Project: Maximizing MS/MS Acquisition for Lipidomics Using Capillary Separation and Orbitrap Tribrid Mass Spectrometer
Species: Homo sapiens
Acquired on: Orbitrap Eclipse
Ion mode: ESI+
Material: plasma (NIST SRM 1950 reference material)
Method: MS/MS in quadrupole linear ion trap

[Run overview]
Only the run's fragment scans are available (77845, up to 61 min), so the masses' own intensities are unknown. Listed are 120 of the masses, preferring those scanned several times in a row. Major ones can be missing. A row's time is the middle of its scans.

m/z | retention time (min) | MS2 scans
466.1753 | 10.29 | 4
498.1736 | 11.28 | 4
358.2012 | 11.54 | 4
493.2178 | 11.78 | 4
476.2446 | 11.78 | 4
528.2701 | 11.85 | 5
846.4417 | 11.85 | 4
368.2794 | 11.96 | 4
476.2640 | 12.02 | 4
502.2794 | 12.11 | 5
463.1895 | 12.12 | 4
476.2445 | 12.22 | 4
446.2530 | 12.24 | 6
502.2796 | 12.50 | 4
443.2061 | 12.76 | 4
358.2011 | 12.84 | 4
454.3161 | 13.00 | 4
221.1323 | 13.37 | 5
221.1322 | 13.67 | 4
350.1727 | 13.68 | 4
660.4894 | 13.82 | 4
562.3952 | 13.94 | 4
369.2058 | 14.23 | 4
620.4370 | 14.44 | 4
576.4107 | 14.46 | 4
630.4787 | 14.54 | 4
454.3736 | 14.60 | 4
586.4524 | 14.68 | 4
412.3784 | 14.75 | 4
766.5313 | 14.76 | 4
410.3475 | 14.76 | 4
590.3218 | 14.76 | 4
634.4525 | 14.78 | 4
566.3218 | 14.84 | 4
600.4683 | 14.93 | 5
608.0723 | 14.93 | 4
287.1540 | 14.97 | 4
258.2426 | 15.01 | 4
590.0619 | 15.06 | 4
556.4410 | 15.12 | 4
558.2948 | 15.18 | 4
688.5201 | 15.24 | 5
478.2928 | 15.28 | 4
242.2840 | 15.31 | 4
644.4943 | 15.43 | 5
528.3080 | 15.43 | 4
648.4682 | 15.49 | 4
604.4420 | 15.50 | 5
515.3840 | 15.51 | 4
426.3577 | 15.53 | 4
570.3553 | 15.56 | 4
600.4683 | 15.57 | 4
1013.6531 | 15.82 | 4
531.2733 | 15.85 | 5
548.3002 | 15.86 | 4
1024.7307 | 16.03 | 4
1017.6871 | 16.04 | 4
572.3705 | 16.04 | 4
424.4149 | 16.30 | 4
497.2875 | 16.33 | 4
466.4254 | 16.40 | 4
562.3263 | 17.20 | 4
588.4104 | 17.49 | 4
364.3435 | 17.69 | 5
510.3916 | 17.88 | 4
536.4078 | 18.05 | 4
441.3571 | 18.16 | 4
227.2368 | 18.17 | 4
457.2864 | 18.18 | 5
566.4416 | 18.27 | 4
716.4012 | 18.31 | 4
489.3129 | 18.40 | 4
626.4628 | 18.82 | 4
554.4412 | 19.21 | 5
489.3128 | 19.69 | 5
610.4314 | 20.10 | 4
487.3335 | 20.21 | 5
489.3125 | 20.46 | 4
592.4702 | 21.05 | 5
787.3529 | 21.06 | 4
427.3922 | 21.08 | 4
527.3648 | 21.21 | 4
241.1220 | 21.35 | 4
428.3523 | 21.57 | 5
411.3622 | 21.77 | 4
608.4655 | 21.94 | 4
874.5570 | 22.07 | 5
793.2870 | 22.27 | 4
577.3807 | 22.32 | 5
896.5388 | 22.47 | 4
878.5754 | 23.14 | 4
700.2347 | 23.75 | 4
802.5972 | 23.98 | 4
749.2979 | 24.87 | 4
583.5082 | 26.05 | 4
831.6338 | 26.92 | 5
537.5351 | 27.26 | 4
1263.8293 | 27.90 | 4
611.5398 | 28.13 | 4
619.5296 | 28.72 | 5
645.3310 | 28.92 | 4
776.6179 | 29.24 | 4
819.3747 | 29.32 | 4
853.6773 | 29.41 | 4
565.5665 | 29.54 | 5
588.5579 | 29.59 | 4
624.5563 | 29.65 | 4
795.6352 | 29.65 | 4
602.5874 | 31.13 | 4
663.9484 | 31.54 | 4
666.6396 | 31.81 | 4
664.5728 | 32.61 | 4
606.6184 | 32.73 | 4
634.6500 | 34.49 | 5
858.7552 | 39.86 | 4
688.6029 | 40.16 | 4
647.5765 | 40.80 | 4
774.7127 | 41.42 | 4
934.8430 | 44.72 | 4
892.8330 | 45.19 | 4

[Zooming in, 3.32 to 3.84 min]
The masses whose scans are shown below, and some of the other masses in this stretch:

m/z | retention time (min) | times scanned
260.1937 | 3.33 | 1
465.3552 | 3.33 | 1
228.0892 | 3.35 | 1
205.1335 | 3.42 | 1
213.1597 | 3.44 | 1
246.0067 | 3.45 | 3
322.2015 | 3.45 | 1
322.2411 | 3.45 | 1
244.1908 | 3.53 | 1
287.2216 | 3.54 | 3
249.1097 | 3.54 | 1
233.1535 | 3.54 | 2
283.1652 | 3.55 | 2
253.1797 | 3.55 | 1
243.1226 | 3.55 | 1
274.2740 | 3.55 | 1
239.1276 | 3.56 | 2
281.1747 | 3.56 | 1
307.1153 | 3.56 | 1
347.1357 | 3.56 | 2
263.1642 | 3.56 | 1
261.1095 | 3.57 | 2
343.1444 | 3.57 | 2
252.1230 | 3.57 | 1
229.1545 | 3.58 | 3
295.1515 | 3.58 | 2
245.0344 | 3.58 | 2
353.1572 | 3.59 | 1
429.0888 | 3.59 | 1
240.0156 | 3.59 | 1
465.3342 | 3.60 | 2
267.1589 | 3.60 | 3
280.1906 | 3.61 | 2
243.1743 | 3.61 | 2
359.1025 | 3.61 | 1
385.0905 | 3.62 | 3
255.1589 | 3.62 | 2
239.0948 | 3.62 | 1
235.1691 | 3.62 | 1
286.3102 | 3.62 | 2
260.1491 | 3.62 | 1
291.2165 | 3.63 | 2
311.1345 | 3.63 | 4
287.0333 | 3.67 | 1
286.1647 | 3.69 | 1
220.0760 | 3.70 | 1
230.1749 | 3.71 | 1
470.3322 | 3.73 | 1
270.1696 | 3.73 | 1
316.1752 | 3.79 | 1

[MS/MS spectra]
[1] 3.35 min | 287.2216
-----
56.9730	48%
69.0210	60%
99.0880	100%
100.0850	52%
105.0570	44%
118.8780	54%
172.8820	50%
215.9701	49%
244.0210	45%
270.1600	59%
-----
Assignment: The ion is C16H31O4+. This scan alone may not settle the call. Much of the strong signal is not assigned to this ion.

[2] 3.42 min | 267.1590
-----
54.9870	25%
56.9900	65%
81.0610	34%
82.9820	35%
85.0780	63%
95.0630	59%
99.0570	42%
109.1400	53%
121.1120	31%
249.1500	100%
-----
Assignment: Ion formula probably C15H23O4+. Much of the strong signal is not assigned to this ion.

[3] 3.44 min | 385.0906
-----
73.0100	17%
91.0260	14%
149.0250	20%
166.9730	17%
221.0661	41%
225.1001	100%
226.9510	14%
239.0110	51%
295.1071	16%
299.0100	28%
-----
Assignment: Reads as siloxane background ion. This scan alone may not settle the call. Confidence 0.93.

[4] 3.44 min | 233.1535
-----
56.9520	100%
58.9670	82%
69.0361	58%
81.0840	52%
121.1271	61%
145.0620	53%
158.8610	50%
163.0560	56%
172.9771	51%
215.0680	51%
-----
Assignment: Ion formula probably C15H21O2+. Much of the strong signal is not assigned to this ion.

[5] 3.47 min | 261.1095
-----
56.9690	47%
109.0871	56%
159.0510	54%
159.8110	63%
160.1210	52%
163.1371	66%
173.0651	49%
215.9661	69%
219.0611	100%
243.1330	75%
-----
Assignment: Losses from the precursor: C3H6 to 219.0611.

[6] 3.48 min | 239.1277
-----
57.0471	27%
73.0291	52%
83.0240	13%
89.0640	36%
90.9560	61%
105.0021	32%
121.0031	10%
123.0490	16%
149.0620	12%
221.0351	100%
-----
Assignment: Ion formula probably C13H19O4+.

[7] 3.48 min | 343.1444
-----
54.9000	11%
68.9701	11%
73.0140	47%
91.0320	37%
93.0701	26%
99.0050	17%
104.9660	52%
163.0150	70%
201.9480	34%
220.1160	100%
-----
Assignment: Not annotated.

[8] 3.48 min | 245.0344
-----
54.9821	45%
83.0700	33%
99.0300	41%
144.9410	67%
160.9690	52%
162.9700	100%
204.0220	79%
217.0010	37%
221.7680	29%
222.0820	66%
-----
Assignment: No annotation.

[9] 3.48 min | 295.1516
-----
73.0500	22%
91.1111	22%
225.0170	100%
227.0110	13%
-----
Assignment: Reads as siloxane background ion. This scan alone may not settle the call. Confidence 0.93.

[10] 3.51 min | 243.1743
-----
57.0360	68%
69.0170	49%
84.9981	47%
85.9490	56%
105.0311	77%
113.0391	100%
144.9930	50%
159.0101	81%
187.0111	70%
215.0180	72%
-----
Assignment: Ion formula probably C17H23O+. Much of the strong signal is not assigned to this ion.

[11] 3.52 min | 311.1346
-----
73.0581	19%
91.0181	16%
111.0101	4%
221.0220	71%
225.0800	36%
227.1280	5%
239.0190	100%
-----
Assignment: Reads as siloxane background ion. This scan alone may not settle the call. Confidence 0.93.

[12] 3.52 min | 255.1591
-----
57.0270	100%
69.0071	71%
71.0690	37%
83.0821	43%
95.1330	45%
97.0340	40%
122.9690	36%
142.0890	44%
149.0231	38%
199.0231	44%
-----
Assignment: Ion formula probably C14H23O4+. This spectrum alone may not be enough to confirm it. Much of the strong signal is not assigned to this ion.

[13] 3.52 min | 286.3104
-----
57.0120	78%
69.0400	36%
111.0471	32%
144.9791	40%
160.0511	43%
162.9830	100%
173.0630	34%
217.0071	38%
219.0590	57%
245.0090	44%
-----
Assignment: Ion formula probably C18H40NO+. Much of the strong signal is not assigned to this ion.

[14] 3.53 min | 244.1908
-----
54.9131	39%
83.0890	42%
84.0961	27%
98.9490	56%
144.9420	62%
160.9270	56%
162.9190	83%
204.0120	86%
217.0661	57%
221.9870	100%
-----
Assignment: Ion formula probably C13H26NO3+. Much of the strong signal is not assigned to this ion.

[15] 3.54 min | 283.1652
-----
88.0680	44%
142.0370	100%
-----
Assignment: Ion formula probably C14H23N2O4+. This scan alone may not settle the call. Confidence 0.73.
Possible structures for C7H11NO2 [2M+H]+ (probability):
- 1-morpholin-4-ylprop-2-en-1-one, C=CC(=O)N1CCOCC1 24%
- something else 76%

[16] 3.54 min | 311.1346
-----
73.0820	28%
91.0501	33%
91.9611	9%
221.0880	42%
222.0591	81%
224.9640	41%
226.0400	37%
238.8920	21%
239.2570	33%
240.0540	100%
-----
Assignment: Reads as siloxane background ion. This scan alone may not settle the call. Confidence 0.93.

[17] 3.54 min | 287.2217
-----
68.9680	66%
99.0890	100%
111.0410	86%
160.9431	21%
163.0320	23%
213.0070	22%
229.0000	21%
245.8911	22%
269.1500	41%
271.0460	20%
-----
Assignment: Ion formula probably C16H31O4+. Much of the strong signal is not assigned to this ion.

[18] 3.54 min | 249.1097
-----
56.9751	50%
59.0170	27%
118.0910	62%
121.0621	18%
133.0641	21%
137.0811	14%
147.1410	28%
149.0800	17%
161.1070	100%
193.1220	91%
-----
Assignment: Ion formula probably C12H18NaO4+. This ion alone may not settle the call. Much of the strong signal is not assigned to this ion.

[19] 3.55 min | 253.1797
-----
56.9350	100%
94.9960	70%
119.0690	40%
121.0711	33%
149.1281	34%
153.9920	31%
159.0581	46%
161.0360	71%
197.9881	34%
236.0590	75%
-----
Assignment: No confident match or formula.

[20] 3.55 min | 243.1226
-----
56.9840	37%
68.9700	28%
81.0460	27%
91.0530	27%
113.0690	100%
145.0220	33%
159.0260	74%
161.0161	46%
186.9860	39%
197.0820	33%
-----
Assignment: Ion formula probably C12H19O5+. This ion alone may not settle the call.

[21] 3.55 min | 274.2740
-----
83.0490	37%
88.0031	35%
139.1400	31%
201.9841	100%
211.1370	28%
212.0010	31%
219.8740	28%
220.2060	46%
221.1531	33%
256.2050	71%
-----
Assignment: Ion formula probably C16H36NO2+.

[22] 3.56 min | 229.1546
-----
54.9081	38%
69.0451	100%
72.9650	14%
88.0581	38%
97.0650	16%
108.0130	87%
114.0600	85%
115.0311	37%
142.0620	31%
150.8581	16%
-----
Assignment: Ion formula probably C11H21N2O3+. This scan alone may not settle the call.

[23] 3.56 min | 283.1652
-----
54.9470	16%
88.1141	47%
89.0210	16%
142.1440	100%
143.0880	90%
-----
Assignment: Ion formula probably C14H23N2O4+. This scan alone may not settle the call. Much of the strong signal is not assigned to this ion.

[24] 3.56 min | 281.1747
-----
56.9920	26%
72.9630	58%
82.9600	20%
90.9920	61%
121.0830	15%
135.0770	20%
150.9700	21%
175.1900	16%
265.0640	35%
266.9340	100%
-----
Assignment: Ion formula probably C16H25O4+. Much of the strong signal is not assigned to this ion.

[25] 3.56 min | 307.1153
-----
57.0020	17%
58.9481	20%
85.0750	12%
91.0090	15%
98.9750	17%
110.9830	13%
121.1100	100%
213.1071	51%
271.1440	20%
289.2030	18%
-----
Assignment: Ion formula probably C14H20NaO6+. This ion alone may not settle the call. Much of the strong signal is not assigned to this ion.

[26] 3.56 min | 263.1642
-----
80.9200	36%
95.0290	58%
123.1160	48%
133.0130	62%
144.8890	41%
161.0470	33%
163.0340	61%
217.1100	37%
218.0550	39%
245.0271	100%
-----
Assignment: Ion formula probably C16H23O3+. This scan alone may not settle the call. Much of the strong signal is not assigned to this ion.

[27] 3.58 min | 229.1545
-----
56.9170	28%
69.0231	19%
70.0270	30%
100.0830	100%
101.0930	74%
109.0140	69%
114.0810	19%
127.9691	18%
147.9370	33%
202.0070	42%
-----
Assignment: Ion formula probably C11H21N2O3+. This scan alone may not settle the call. Much of the strong signal is not assigned to this ion.

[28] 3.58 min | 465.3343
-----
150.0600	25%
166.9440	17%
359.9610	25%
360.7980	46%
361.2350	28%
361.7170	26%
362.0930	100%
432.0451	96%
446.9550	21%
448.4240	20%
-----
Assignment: Ion formula probably C26H50KO4+. This ion alone may not settle the call. Much of the strong signal is not assigned to this ion.

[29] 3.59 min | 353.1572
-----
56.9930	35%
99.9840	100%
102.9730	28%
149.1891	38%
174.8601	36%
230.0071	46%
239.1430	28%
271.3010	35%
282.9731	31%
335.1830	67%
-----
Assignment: Not annotated.

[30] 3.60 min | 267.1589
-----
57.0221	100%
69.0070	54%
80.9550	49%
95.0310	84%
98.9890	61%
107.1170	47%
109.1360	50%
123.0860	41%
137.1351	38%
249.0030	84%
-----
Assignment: Ion formula probably C15H23O4+. This scan alone may not settle the call. Much of the strong signal is not assigned to this ion.

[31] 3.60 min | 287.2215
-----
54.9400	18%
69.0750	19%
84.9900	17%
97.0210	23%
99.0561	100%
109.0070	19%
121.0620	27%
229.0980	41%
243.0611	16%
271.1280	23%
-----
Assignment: Ion formula probably C16H31O4+. Much of the strong signal is not assigned to this ion.

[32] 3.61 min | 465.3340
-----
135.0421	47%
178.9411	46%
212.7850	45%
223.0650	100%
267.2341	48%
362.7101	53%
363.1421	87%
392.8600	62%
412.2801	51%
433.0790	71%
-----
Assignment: Ion formula probably C26H50KO4+. This ion alone may not settle the call. Much of the strong signal is not assigned to this ion.

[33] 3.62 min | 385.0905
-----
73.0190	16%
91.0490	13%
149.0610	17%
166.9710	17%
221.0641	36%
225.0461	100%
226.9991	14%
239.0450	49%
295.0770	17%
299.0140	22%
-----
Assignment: Reads as siloxane background ion. This scan alone may not settle the call. Confidence 0.93.

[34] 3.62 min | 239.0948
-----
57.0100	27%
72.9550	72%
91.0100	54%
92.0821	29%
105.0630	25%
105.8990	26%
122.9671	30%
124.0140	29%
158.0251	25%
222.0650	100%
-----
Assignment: Not annotated.

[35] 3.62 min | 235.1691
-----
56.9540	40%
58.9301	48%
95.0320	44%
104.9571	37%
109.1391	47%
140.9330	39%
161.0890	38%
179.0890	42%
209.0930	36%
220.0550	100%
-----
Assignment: Ion formula probably C15H23O2+. Much of the strong signal is not assigned to this ion.

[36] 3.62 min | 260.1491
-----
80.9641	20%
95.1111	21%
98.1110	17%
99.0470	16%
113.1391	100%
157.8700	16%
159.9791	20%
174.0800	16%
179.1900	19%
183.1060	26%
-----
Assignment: Ion formula probably C12H22NO5+. Much of the strong signal is not assigned to this ion.

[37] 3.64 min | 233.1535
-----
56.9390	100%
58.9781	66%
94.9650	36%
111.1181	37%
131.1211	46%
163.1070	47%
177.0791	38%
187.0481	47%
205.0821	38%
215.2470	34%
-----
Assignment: The ion is C15H21O2+. This scan alone may not settle the call. Much of the strong signal is not assigned to this ion.

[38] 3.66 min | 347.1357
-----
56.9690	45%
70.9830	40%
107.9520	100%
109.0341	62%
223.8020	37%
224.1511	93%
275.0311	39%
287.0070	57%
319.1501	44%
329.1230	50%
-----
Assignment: Losses from the precursor: H2O to 329.1230.

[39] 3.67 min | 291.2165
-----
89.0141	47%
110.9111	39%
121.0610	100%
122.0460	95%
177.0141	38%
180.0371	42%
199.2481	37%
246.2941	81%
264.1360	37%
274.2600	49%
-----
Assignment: No confident match or formula.

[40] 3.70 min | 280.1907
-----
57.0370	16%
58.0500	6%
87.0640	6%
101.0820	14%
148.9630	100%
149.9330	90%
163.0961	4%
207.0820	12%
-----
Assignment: Ion formula probably C16H26NO3+. Much of the strong signal is not assigned to this ion.

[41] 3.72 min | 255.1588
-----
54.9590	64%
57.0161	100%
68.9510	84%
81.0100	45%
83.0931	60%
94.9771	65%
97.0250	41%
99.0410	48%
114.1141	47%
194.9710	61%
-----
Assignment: Not annotated.

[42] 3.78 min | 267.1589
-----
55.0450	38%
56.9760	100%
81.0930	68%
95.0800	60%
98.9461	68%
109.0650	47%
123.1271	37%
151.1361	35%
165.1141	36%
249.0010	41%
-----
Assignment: Ion formula probably C15H23O4+. Much of the strong signal is not assigned to this ion.

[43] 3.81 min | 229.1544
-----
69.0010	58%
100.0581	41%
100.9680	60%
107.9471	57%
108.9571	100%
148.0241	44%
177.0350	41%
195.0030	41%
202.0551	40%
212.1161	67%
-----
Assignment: Ion formula probably C11H21N2O3+. This scan alone may not settle the call. Much of the strong signal is not assigned to this ion.

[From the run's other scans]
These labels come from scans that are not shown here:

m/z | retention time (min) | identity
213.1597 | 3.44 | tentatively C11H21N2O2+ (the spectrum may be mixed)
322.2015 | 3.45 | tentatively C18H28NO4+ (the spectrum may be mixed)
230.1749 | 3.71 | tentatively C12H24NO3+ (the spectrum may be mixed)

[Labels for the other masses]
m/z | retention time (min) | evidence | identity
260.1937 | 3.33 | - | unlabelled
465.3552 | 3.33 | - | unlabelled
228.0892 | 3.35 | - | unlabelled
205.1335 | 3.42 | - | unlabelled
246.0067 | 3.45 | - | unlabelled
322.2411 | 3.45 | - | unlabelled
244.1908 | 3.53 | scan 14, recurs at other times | tentatively C13H26NO3+ (the spectrum may be mixed) (perhaps background, or a peak's tail)
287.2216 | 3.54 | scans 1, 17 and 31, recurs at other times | probably C16H31O4+ (the spectrum may be mixed) (perhaps background, or a peak's tail)
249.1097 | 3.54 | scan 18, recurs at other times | tentatively C12H18NaO4+ (the spectrum may be mixed) (perhaps background, or a peak's tail)
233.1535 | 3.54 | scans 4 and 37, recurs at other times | tentatively C15H21O2+ (the spectrum may be mixed) (perhaps background, or a peak's tail)
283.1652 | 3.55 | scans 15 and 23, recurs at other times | tentatively C14H23N2O4+ (perhaps background, or a peak's tail)
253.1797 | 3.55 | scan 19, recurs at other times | unlabelled (perhaps background, or a peak's tail)
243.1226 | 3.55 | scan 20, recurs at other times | tentatively C12H19O5+ (perhaps background, or a peak's tail)
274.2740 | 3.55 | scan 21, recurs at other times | tentatively C16H36NO2+ (perhaps background, or a peak's tail)
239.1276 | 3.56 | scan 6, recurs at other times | tentatively C13H19O4+ (perhaps background, or a peak's tail)
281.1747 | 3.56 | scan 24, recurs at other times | tentatively C16H25O4+ (the spectrum may be mixed) (perhaps background, or a peak's tail)
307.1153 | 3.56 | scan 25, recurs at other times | tentatively C14H20NaO6+ (the spectrum may be mixed) (perhaps background, or a peak's tail)
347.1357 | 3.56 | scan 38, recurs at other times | unlabelled (perhaps background, or a peak's tail)
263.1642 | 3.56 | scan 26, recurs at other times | tentatively C16H23O3+ (the spectrum may be mixed) (perhaps background, or a peak's tail)
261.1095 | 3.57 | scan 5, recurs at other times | unlabelled (perhaps background, or a peak's tail)
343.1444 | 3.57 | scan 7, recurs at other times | unlabelled (perhaps background, or a peak's tail)
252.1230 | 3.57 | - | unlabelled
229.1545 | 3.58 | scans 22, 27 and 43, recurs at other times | tentatively C11H21N2O3+ (perhaps background, or a peak's tail)
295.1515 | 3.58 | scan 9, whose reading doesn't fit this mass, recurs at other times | unlabelled (perhaps background, or a peak's tail)
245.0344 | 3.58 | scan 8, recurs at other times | unlabelled (perhaps background, or a peak's tail)
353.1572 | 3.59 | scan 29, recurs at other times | unlabelled (perhaps background, or a peak's tail)
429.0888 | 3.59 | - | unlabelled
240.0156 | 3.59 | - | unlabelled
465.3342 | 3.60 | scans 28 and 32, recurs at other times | tentatively C26H50KO4+ (the spectrum may be mixed) (perhaps background, or a peak's tail)
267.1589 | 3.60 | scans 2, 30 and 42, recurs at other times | tentatively C15H23O4+ (the spectrum may be mixed) (perhaps background, or a peak's tail)
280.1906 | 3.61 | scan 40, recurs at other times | tentatively C16H26NO3+ (the spectrum may be mixed) (perhaps background, or a peak's tail)
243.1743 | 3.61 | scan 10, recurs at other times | tentatively C17H23O+ (the spectrum may be mixed) (perhaps background, or a peak's tail)
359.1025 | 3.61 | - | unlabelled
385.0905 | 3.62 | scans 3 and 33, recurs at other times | probably a siloxane background ion (perhaps background, or a peak's tail)
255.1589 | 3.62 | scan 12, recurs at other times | tentatively C14H23O4+ (the spectrum may be mixed) (perhaps background, or a peak's tail)
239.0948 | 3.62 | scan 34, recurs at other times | unlabelled (perhaps background, or a peak's tail)
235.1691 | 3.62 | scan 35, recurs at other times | tentatively C15H23O2+ (the spectrum may be mixed) (perhaps background, or a peak's tail)
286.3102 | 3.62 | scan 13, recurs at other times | tentatively C18H40NO+ (the spectrum may be mixed) (perhaps background, or a peak's tail)
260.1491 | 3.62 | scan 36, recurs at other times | tentatively C12H22NO5+ (the spectrum may be mixed) (perhaps background, or a peak's tail)
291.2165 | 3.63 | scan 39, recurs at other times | unlabelled (perhaps background, or a peak's tail)
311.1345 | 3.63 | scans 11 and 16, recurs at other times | probably a siloxane background ion (perhaps background, or a peak's tail)
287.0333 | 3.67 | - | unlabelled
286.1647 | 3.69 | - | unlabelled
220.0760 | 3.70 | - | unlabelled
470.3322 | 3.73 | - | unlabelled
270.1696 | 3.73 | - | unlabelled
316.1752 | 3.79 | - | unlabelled